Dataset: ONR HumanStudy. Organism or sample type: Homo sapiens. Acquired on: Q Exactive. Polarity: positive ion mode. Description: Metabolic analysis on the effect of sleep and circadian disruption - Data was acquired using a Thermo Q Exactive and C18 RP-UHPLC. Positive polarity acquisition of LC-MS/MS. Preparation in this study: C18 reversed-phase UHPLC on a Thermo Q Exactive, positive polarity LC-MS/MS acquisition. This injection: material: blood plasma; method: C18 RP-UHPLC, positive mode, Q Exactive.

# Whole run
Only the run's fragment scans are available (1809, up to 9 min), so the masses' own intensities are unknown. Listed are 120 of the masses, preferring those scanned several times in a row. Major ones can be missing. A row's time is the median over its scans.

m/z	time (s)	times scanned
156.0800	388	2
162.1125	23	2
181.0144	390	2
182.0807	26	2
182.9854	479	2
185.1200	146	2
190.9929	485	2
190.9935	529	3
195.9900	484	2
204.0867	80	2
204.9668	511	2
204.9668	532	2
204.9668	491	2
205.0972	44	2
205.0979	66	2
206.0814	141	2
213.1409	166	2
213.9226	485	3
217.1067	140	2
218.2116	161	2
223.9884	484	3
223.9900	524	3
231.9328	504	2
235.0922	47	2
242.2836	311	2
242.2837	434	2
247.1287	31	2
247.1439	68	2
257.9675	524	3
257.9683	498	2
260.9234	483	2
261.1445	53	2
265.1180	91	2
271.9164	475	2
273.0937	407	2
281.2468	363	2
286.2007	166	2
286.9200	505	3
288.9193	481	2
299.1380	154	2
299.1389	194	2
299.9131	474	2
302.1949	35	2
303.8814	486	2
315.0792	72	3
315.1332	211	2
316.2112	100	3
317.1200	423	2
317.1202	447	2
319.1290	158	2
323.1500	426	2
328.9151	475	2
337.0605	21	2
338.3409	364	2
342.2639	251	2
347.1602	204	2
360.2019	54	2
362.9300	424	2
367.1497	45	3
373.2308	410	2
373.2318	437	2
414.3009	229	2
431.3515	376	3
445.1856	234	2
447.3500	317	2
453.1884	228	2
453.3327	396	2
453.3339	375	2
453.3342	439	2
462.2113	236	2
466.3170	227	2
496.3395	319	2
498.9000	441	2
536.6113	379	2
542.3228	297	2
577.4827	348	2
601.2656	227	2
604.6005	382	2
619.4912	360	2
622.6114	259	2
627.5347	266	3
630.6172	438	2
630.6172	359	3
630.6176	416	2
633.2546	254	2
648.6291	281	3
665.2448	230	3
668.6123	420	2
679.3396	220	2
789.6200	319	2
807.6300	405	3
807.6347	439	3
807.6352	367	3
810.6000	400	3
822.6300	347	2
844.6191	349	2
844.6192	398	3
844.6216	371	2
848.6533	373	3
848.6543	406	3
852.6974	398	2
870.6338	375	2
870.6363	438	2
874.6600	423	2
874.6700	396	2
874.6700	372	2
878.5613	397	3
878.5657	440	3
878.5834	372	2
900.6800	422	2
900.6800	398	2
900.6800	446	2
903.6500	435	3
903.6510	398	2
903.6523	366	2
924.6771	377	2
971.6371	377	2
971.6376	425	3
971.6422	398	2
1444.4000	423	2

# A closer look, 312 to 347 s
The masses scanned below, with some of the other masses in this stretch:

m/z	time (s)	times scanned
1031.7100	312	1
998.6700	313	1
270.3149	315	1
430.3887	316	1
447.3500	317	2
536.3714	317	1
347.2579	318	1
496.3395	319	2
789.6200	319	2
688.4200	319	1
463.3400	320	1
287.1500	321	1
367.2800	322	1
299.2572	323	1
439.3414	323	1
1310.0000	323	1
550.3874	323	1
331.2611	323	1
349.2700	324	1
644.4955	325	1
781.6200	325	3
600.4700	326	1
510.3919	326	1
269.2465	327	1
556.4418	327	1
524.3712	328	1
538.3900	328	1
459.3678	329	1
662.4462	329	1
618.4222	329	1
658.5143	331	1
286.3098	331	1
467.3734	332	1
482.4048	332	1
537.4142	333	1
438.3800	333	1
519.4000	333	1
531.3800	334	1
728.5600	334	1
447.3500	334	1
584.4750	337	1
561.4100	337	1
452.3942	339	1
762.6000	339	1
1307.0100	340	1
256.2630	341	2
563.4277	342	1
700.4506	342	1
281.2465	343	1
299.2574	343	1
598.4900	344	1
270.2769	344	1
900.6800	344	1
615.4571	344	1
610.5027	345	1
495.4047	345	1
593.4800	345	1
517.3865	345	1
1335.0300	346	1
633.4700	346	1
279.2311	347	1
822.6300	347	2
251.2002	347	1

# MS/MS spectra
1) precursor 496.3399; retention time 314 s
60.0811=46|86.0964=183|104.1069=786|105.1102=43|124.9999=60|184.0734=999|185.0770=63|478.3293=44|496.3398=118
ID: Fragments are those of a lysophosphatidylcholine. Mass fits LPC 16:0, C24H50NO7P, as [M+H]+.
Peak formulas, by exact mass: 60.0811 = C3H10N+ | 86.0964 = C5H12N+ | 104.1069 = C5H14NO+ | 124.9999 = C2H6O4P+ | 184.0734 = C5H15NO4P+ | 478.3293 = C24H49NO6P+ | 496.3398 = C24H51NO7P+ (precursor)

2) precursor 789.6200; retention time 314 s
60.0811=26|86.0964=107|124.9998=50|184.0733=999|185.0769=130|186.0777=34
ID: A weak lead: PC 36:1, C44H86NO8P, [M+H]+. What was isolated is the M+1 isotope of that ion. (p = 0.55)

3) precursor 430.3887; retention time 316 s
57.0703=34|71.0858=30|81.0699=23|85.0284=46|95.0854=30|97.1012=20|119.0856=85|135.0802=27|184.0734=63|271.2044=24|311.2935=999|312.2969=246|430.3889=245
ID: [M]+ of C25H52NO4; a weak lead is bis(2-hydroxyethyl)-methyl-(2-octadecanoyloxyethyl)azanium, CCCCCCCCCCCCCCCCCC(=O)OCC[N+](C)(CCO)CCO or something close to it. (p = 0.59).
Peak formulas, by exact mass: 85.0284 = C4H5O2+ | 119.0856 = C9H11+ | 311.2935 = C20H39O2+ | 430.3889 = C25H52NO4+ (precursor)

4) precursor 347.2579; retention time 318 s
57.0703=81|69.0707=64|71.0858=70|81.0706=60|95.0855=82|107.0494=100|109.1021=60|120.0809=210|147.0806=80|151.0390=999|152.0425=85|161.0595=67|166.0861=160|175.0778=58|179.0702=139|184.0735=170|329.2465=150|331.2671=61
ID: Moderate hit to Ginkgolic acid, CCCCCCC=CCCCCCCCc1cccc(O)c1C(=O)O; C22H34O3 as [M+H]+. The formula is firmer than the structure. Chain, branch and double-bond positions are not determined. Compound class: Benzenoids > Benzene and substituted derivatives.
Peak formulas, by exact mass: 57.0703 = C4H9+ | 69.0707 = C5H9+ | 71.0858 = C5H11+ | 81.0706 = C6H9+ | 95.0855 = C7H11+ | 107.0494 = C7H7O+ | 109.1021 = C8H13+ | 147.0806 = C10H11O+ | 151.0390 = C8H7O3+ | 161.0595 = C10H9O2+ | 179.0702 = C10H11O3+ | 329.2465 = C22H33O2+

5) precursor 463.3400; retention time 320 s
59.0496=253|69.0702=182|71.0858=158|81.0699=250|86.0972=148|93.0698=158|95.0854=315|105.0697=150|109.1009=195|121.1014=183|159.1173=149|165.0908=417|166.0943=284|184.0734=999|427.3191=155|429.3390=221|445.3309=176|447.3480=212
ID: Precursor ion composition C28H47O5+; no structure assigned.
Peak formulas, by exact mass: 59.0496 = C3H7O+ | 69.0702 = C5H9+ | 71.0858 = C5H11+ | 81.0699 = C6H9+ | 93.0698 = C7H9+ | 95.0854 = C7H11+ | 105.0697 = C8H9+ | 109.1009 = C8H13+ | 121.1014 = C9H13+ | 159.1173 = C12H15+ | 165.0908 = C10H13O2+ | 427.3191 = C28H43O3+ | 445.3309 = C28H45O4+

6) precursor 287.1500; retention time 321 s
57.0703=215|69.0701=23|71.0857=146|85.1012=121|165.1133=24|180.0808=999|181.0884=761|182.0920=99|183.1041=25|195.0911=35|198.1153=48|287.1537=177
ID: Candidate ion formulas, none certain: C15H19N4O2+ 0.90. If right, neutral C15H18N4O2, [M+H]+. If C15H19N4O2+: peaks explained: 180.0808 C13H10N+, 85.1012 C6H13+, 71.0857 C5H11+, 57.0703 C4H9+.

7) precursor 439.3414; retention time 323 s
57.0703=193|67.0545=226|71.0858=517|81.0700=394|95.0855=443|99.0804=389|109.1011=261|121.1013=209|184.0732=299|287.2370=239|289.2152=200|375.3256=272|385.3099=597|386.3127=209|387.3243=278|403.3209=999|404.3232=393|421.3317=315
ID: Likely formula C26H46O5 ([M+H]+, ion C26H47O5+). (p = 0.77).
Structure candidates for C26H46O5 [M+H]+, most likely first: 0.16 CCCCCC(=O)C=CC=C(CCCCC(CCC(=O)O)CCC(C)C)CC(O)CO (in silico) | 0.04 CCCCCC1C=CC(CCCCCC(C(=O)O)C(O)CCC2(O)CCCC2)C(O)C1 | 0.80 not listed
Peak formulas, by exact mass: 57.0703 = C4H9+ | 67.0545 = C5H7+ | 71.0858 = C5H11+ | 81.0700 = C6H9+ | 95.0855 = C7H11+ | 99.0804 = C6H11O+ | 109.1011 = C8H13+ | 121.1013 = C9H13+ | 375.3256 = C25H43O2+ | 385.3099 = C26H41O2+ | 403.3209 = C26H43O3+ | 421.3317 = C26H45O4+

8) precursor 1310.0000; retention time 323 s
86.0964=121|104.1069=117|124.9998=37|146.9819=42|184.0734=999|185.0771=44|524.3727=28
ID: Low-mass fragments fit 104.1069 C5H14NO+, 86.0964 C5H12N+.

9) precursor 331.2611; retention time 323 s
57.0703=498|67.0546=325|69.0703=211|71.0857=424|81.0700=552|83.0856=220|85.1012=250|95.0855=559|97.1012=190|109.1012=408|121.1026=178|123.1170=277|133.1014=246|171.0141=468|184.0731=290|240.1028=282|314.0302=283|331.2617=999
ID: Low-mass fragments fit 123.1170 C9H15+, 109.1012 C8H13+, 97.1012 C7H13+, 95.0855 C7H11+, 85.1012 C6H13+, 83.0856 C6H11+, 81.0700 C6H9+, 71.0857 C5H11+, 69.0703 C5H9+, 67.0546 C5H7+, 57.0703 C4H9+.

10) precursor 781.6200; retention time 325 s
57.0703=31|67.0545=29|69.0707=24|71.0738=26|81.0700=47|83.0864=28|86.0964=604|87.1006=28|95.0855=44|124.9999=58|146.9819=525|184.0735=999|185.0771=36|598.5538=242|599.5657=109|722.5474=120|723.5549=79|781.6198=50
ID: Tentative composition C43H87N2NaO6P+. (p = 0.75).
Peak formulas, by exact mass: 81.0700 = C6H9+ | 86.0964 = C5H12N+ | 95.0855 = C7H11+ | 146.9819 = C2H5NaO4P+ | 722.5474 = C40H78NNaO6P+ | 781.6198 = C43H87N2NaO6P+ (precursor)

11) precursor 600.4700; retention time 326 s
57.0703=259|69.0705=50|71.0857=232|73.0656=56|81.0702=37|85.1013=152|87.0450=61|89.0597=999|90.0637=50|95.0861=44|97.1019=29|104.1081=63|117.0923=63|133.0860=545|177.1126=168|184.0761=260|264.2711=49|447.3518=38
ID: The ion is C30H66NO10+. (p = 1.00). Class: Organooxygen compounds.
Peak formulas, by exact mass: 57.0703 = C4H9+ | 69.0705 = C5H9+ | 71.0857 = C5H11+ | 73.0656 = C4H9O+ | 85.1013 = C6H13+ | 87.0450 = C4H7O2+ | 89.0597 = C4H9O2+ | 95.0861 = C7H11+ | 133.0860 = C6H13O3+ | 177.1126 = C8H17O4+ | 184.0761 = C12H10NO+

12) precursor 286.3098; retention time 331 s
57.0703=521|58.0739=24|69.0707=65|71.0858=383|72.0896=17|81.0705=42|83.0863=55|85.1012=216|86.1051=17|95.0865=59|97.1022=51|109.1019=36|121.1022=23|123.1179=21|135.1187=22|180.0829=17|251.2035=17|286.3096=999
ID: The ion is C18H40NO+. (p = 1.00).
Peak formulas, by exact mass: 57.0703 = C4H9+ | 69.0707 = C5H9+ | 71.0858 = C5H11+ | 81.0705 = C6H9+ | 83.0863 = C6H11+ | 85.1012 = C6H13+ | 95.0865 = C7H11+ | 109.1019 = C8H13+ | 286.3096 = C18H40NO+ (precursor)

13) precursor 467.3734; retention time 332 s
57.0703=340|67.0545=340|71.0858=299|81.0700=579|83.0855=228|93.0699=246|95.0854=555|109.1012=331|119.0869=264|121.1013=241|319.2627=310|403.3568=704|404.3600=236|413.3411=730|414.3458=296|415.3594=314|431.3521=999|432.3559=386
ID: Tentative composition C28H51O5+. (p = 0.56).
Peak formulas, by exact mass: 57.0703 = C4H9+ | 67.0545 = C5H7+ | 71.0858 = C5H11+ | 81.0700 = C6H9+ | 83.0855 = C6H11+ | 93.0699 = C7H9+ | 95.0854 = C7H11+ | 109.1012 = C8H13+ | 121.1013 = C9H13+ | 319.2627 = C21H35O2+ | 403.3568 = C27H47O2+ | 413.3411 = C28H45O2+ | 431.3521 = C28H47O3+

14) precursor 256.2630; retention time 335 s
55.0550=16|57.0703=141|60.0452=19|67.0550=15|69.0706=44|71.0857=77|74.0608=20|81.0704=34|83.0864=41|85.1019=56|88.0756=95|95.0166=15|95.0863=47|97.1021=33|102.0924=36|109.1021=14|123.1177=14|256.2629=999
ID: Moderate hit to Palmitamide, CCCCCCCCCCCCCCCC(N)=O; C16H33NO as [M+H]+. The formula is firmer than the structure. Chain, branch and double-bond positions are not determined. Compound class: Fatty Acyls.
Peak formulas, by exact mass: 55.0550 = C4H7+ | 57.0703 = C4H9+ | 67.0550 = C5H7+ | 69.0706 = C5H9+ | 71.0857 = C5H11+ | 74.0608 = C3H8NO+ | 81.0704 = C6H9+ | 83.0864 = C6H11+ | 85.1019 = C6H13+ | 88.0756 = C4H10NO+ | 95.0863 = C7H11+ | 97.1021 = C7H13+ | 256.2629 = C16H34NO+ (precursor)

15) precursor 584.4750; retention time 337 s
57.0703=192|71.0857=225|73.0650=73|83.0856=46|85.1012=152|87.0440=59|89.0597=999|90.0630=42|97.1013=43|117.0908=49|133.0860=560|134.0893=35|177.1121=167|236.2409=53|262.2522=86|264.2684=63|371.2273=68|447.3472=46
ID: Level 3: related to the [M+NH4]+ ion of Polidocanol, CCCCCCCCCCCCOCCOCCOCCOCCOCCOCCOCCOCCOCCO, with -O (-15.9949 Da). Ion C30H66NO9+, neutral C30H62O9. Likely change: one oxygen fewer (a deoxy form). The scaffold is a hypothesis.
Peak formulas, by exact mass: 57.0703 = C4H9+ | 71.0857 = C5H11+ | 73.0650 = C4H9O+ | 83.0856 = C6H11+ | 85.1012 = C6H13+ | 87.0440 = C4H7O2+ | 89.0597 = C4H9O2+ | 97.1013 = C7H13+ | 117.0908 = C6H13O2+ | 133.0860 = C6H13O3+ | 177.1121 = C8H17O4+

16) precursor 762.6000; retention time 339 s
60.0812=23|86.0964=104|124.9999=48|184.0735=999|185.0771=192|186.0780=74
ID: Lipid: PC 34:0 (C42H84NO8P, [M+H]+).
Peak formulas, by exact mass: 86.0964 = C5H12N+ | 124.9999 = C2H6O4P+ | 184.0735 = C5H15NO4P+

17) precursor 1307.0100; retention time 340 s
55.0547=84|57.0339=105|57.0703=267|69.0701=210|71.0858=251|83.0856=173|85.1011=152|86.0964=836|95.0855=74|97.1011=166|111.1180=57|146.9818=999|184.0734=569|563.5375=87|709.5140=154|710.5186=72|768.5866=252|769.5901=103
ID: Low-mass fragments fit 97.1011 C7H13+, 95.0855 C7H11+, 86.0964 C5H12N+, 85.1011 C6H13+, 83.0856 C6H11+, 71.0858 C5H11+, 69.0701 C5H9+, 57.0703 C4H9+, 57.0339 C3H5O+, 55.0547 C4H7+.

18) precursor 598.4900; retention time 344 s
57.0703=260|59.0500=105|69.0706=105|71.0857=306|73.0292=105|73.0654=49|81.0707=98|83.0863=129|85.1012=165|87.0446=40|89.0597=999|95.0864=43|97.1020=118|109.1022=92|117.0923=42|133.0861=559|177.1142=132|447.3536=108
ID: [M+NH4]+ of C31H64O9; a weak lead is CCCCCCCCCCCCCCCOCCOCCOCCOCCOCCOCCOCCOCCO or something close to it. (p = 0.63). Class: Organooxygen compounds.
Peak formulas, by exact mass: 57.0703 = C4H9+ | 59.0500 = C3H7O+ | 69.0706 = C5H9+ | 71.0857 = C5H11+ | 73.0292 = C3H5O2+ | 73.0654 = C4H9O+ | 81.0707 = C6H9+ | 83.0863 = C6H11+ | 85.1012 = C6H13+ | 87.0446 = C4H7O2+ | 95.0864 = C7H11+ | 97.1020 = C7H13+

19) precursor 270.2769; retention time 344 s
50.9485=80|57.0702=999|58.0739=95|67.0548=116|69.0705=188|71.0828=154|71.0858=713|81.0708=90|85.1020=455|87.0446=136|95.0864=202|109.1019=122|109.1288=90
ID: Low-mass fragments fit 69.0705 C5H9+, 67.0548 C5H7+, 57.0702 C4H9+.

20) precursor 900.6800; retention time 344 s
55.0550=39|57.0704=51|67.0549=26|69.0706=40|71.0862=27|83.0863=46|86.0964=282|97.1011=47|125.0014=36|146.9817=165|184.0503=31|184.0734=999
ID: The ion is C52H96NNaO7P+. (p = 0.91). Class: Glycerophospholipids. Another ion of the same compound would help confirm this.
Peak formulas, by exact mass: 57.0704 = C4H9+ | 69.0706 = C5H9+ | 83.0863 = C6H11+ | 86.0964 = C5H12N+ | 97.1011 = C7H13+ | 146.9817 = C2H5NaO4P+

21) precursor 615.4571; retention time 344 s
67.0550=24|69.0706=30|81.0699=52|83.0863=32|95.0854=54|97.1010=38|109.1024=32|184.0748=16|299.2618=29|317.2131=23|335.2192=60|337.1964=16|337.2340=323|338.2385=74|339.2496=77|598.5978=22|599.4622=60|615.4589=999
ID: Tentative composition C36H64NaO6+. Another ion of the same compound would help confirm this. (p = 0.70).
Peak formulas, by exact mass: 67.0550 = C5H7+ | 69.0706 = C5H9+ | 81.0699 = C6H9+ | 83.0863 = C6H11+ | 95.0854 = C7H11+ | 97.1010 = C7H13+ | 317.2131 = C20H29O3+ | 335.2192 = C18H32NaO4+ | 337.2340 = C18H34NaO4+ | 339.2496 = C18H36NaO4+ | 615.4589 = C36H64NaO6+ (precursor)

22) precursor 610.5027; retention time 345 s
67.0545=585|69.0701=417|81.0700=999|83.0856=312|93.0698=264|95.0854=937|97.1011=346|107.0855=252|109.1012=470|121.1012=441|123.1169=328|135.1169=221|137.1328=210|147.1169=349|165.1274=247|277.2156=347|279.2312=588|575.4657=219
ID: A weak lead: FA 36:4;O4, C36H64O6, [M+NH4]+. (p = 0.52).
Peak formulas, by exact mass: 67.0545 = C5H7+ | 69.0701 = C5H9+ | 81.0700 = C6H9+ | 83.0856 = C6H11+ | 93.0698 = C7H9+ | 95.0854 = C7H11+ | 97.1011 = C7H13+ | 107.0855 = C8H11+ | 109.1012 = C8H13+ | 121.1012 = C9H13+ | 123.1169 = C9H15+ | 135.1169 = C10H15+ | 137.1328 = C10H17+ | 147.1169 = C11H15+ | 165.1274 = C11H17O+ | 277.2156 = C18H29O2+ | 279.2312 = C18H31O2+ | 575.4657 = C36H63O5+

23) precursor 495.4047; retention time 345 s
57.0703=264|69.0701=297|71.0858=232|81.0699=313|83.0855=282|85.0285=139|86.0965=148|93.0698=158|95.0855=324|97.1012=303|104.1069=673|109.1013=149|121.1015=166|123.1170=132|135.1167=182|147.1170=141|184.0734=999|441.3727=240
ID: Losses from the precursor: 3 H2O to 441.3727. Low-mass fragments fit 147.1170 C11H15+, 135.1167 C10H15+, 123.1170 C9H15+, 121.1015 C9H13+, 109.1013 C8H13+, 104.1069 C5H14NO+, 97.1012 C7H13+, 95.0855 C7H11+, 93.0698 C7H9+, 86.0965 C5H12N+, 85.0285 C4H5O2+, 83.0855 C6H11+, 81.0699 C6H9+, 71.0858 C5H11+, 69.0701 C5H9+, 57.0703 C4H9+. Often a marker: 104.1069 (choline); isomers are possible.

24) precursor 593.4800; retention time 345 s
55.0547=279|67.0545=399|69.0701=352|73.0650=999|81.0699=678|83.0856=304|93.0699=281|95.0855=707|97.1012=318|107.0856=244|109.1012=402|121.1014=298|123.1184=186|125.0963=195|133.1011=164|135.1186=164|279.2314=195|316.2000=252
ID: Comes out with scan 22, and the two masses fit one molecule, C36H64O6, as [M+NH4]+ there and [M+H]+ here. So this ion is probably C36H65O6+.
Peak formulas, by exact mass: 55.0547 = C4H7+ | 67.0545 = C5H7+ | 69.0701 = C5H9+ | 73.0650 = C4H9O+ | 81.0699 = C6H9+ | 83.0856 = C6H11+ | 93.0699 = C7H9+ | 95.0855 = C7H11+ | 97.1012 = C7H13+ | 107.0856 = C8H11+ | 109.1012 = C8H13+ | 121.1014 = C9H13+ | 125.0963 = C8H13O+ | 133.1011 = C10H13+ | 279.2314 = C18H31O2+

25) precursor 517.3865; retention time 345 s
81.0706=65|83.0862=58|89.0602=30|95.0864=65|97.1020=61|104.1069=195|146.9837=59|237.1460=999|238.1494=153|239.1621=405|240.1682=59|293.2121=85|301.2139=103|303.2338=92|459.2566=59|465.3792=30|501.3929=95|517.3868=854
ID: Likely formula C30H54O5 ([M+Na]+, ion C30H54NaO5+). A better scan would help confirm this. (p = 0.81).
Peak formulas, by exact mass: 81.0706 = C6H9+ | 83.0862 = C6H11+ | 95.0864 = C7H11+ | 97.1020 = C7H13+ | 237.1460 = C12H22NaO3+ | 239.1621 = C12H24NaO3+ | 293.2121 = C18H29O3+ | 301.2139 = C18H30NaO2+ | 517.3868 = C30H54NaO5+ (precursor)

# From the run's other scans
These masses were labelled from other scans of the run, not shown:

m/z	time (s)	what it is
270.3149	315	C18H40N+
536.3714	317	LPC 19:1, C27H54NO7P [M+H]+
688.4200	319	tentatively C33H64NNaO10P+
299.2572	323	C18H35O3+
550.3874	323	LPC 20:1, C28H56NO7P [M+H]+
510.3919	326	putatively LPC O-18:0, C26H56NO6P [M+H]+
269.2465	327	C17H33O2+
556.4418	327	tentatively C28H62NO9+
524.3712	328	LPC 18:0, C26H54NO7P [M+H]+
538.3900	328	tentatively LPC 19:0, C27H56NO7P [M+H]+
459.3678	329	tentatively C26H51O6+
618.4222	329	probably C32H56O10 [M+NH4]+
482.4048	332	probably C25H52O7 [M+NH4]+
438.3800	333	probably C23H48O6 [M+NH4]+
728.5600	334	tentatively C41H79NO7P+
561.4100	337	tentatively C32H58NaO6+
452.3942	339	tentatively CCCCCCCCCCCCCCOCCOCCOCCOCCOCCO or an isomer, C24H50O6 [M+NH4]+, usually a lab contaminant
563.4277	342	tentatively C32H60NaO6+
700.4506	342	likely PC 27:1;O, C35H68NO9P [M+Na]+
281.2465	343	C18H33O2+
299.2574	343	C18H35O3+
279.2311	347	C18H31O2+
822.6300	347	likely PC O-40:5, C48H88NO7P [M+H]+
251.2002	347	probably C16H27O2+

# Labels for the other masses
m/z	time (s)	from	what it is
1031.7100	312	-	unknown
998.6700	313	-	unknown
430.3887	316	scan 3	tentatively bis(2-hydroxyethyl)-methyl-(2-octadecanoyloxyethyl)azanium or an isomer, C25H52NO4 [M]+, usually a lab contaminant
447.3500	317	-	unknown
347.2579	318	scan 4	tentatively Ginkgolic acid or an isomer, C22H34O3 [M+H]+
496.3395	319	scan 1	LPC 16:0, C24H50NO7P [M+H]+
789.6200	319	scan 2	perhaps an isotope peak of C44H87NO8P+
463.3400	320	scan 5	C28H47O5+
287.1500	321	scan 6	unknown
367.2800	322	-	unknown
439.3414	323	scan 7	probably C26H46O5 [M+H]+
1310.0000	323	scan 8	unknown
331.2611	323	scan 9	unknown
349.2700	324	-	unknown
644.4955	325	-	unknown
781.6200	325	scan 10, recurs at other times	tentatively C43H87N2NaO6P+ (perhaps background, or a peak's tail)
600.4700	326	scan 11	C30H66NO10+
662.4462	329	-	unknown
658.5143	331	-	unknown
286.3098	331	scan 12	C18H40NO+
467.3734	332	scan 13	tentatively C28H51O5+
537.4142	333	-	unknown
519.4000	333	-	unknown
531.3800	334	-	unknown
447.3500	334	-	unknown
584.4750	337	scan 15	probably C30H62O9 [M+NH4]+
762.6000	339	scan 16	PC 34:0, C42H84NO8P [M+H]+
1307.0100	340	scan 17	unknown
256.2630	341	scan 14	tentatively Palmitamide or an isomer, C16H33NO [M+H]+, usually a lab contaminant
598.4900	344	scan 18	tentatively CCCCCCCCCCCCCCCOCCOCCOCCOCCOCCOCCOCCOCCO or an isomer, C31H64O9 [M+NH4]+, usually a lab contaminant
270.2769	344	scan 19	unknown
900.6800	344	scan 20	probably C52H96NNaO7P+
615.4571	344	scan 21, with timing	probably [M+Na]+ of the molecule that gives 610.5027 (tentatively FA 36:4;O4)
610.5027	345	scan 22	tentatively FA 36:4;O4, C36H64O6 [M+NH4]+
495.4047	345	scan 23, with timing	probably [M+H]+ of the molecule that gives 517.3865 (C30H54O5)
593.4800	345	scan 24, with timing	probably [M+H]+ of the molecule that gives 610.5027 (tentatively FA 36:4;O4)
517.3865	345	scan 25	probably C30H54O5 [M+Na]+
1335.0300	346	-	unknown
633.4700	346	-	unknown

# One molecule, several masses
- At 345 s, 3 masses probably come from one molecule, tentatively FA 36:4;O4 (C36H64O6): 610.5027 [M+NH4]+, 593.4800 [M+H]+ and 615.4571 [M+Na]+.
- At 345 s, 2 masses probably come from one molecule, C30H54O5: 517.3865 [M+Na]+ and 495.4047 [M+H]+.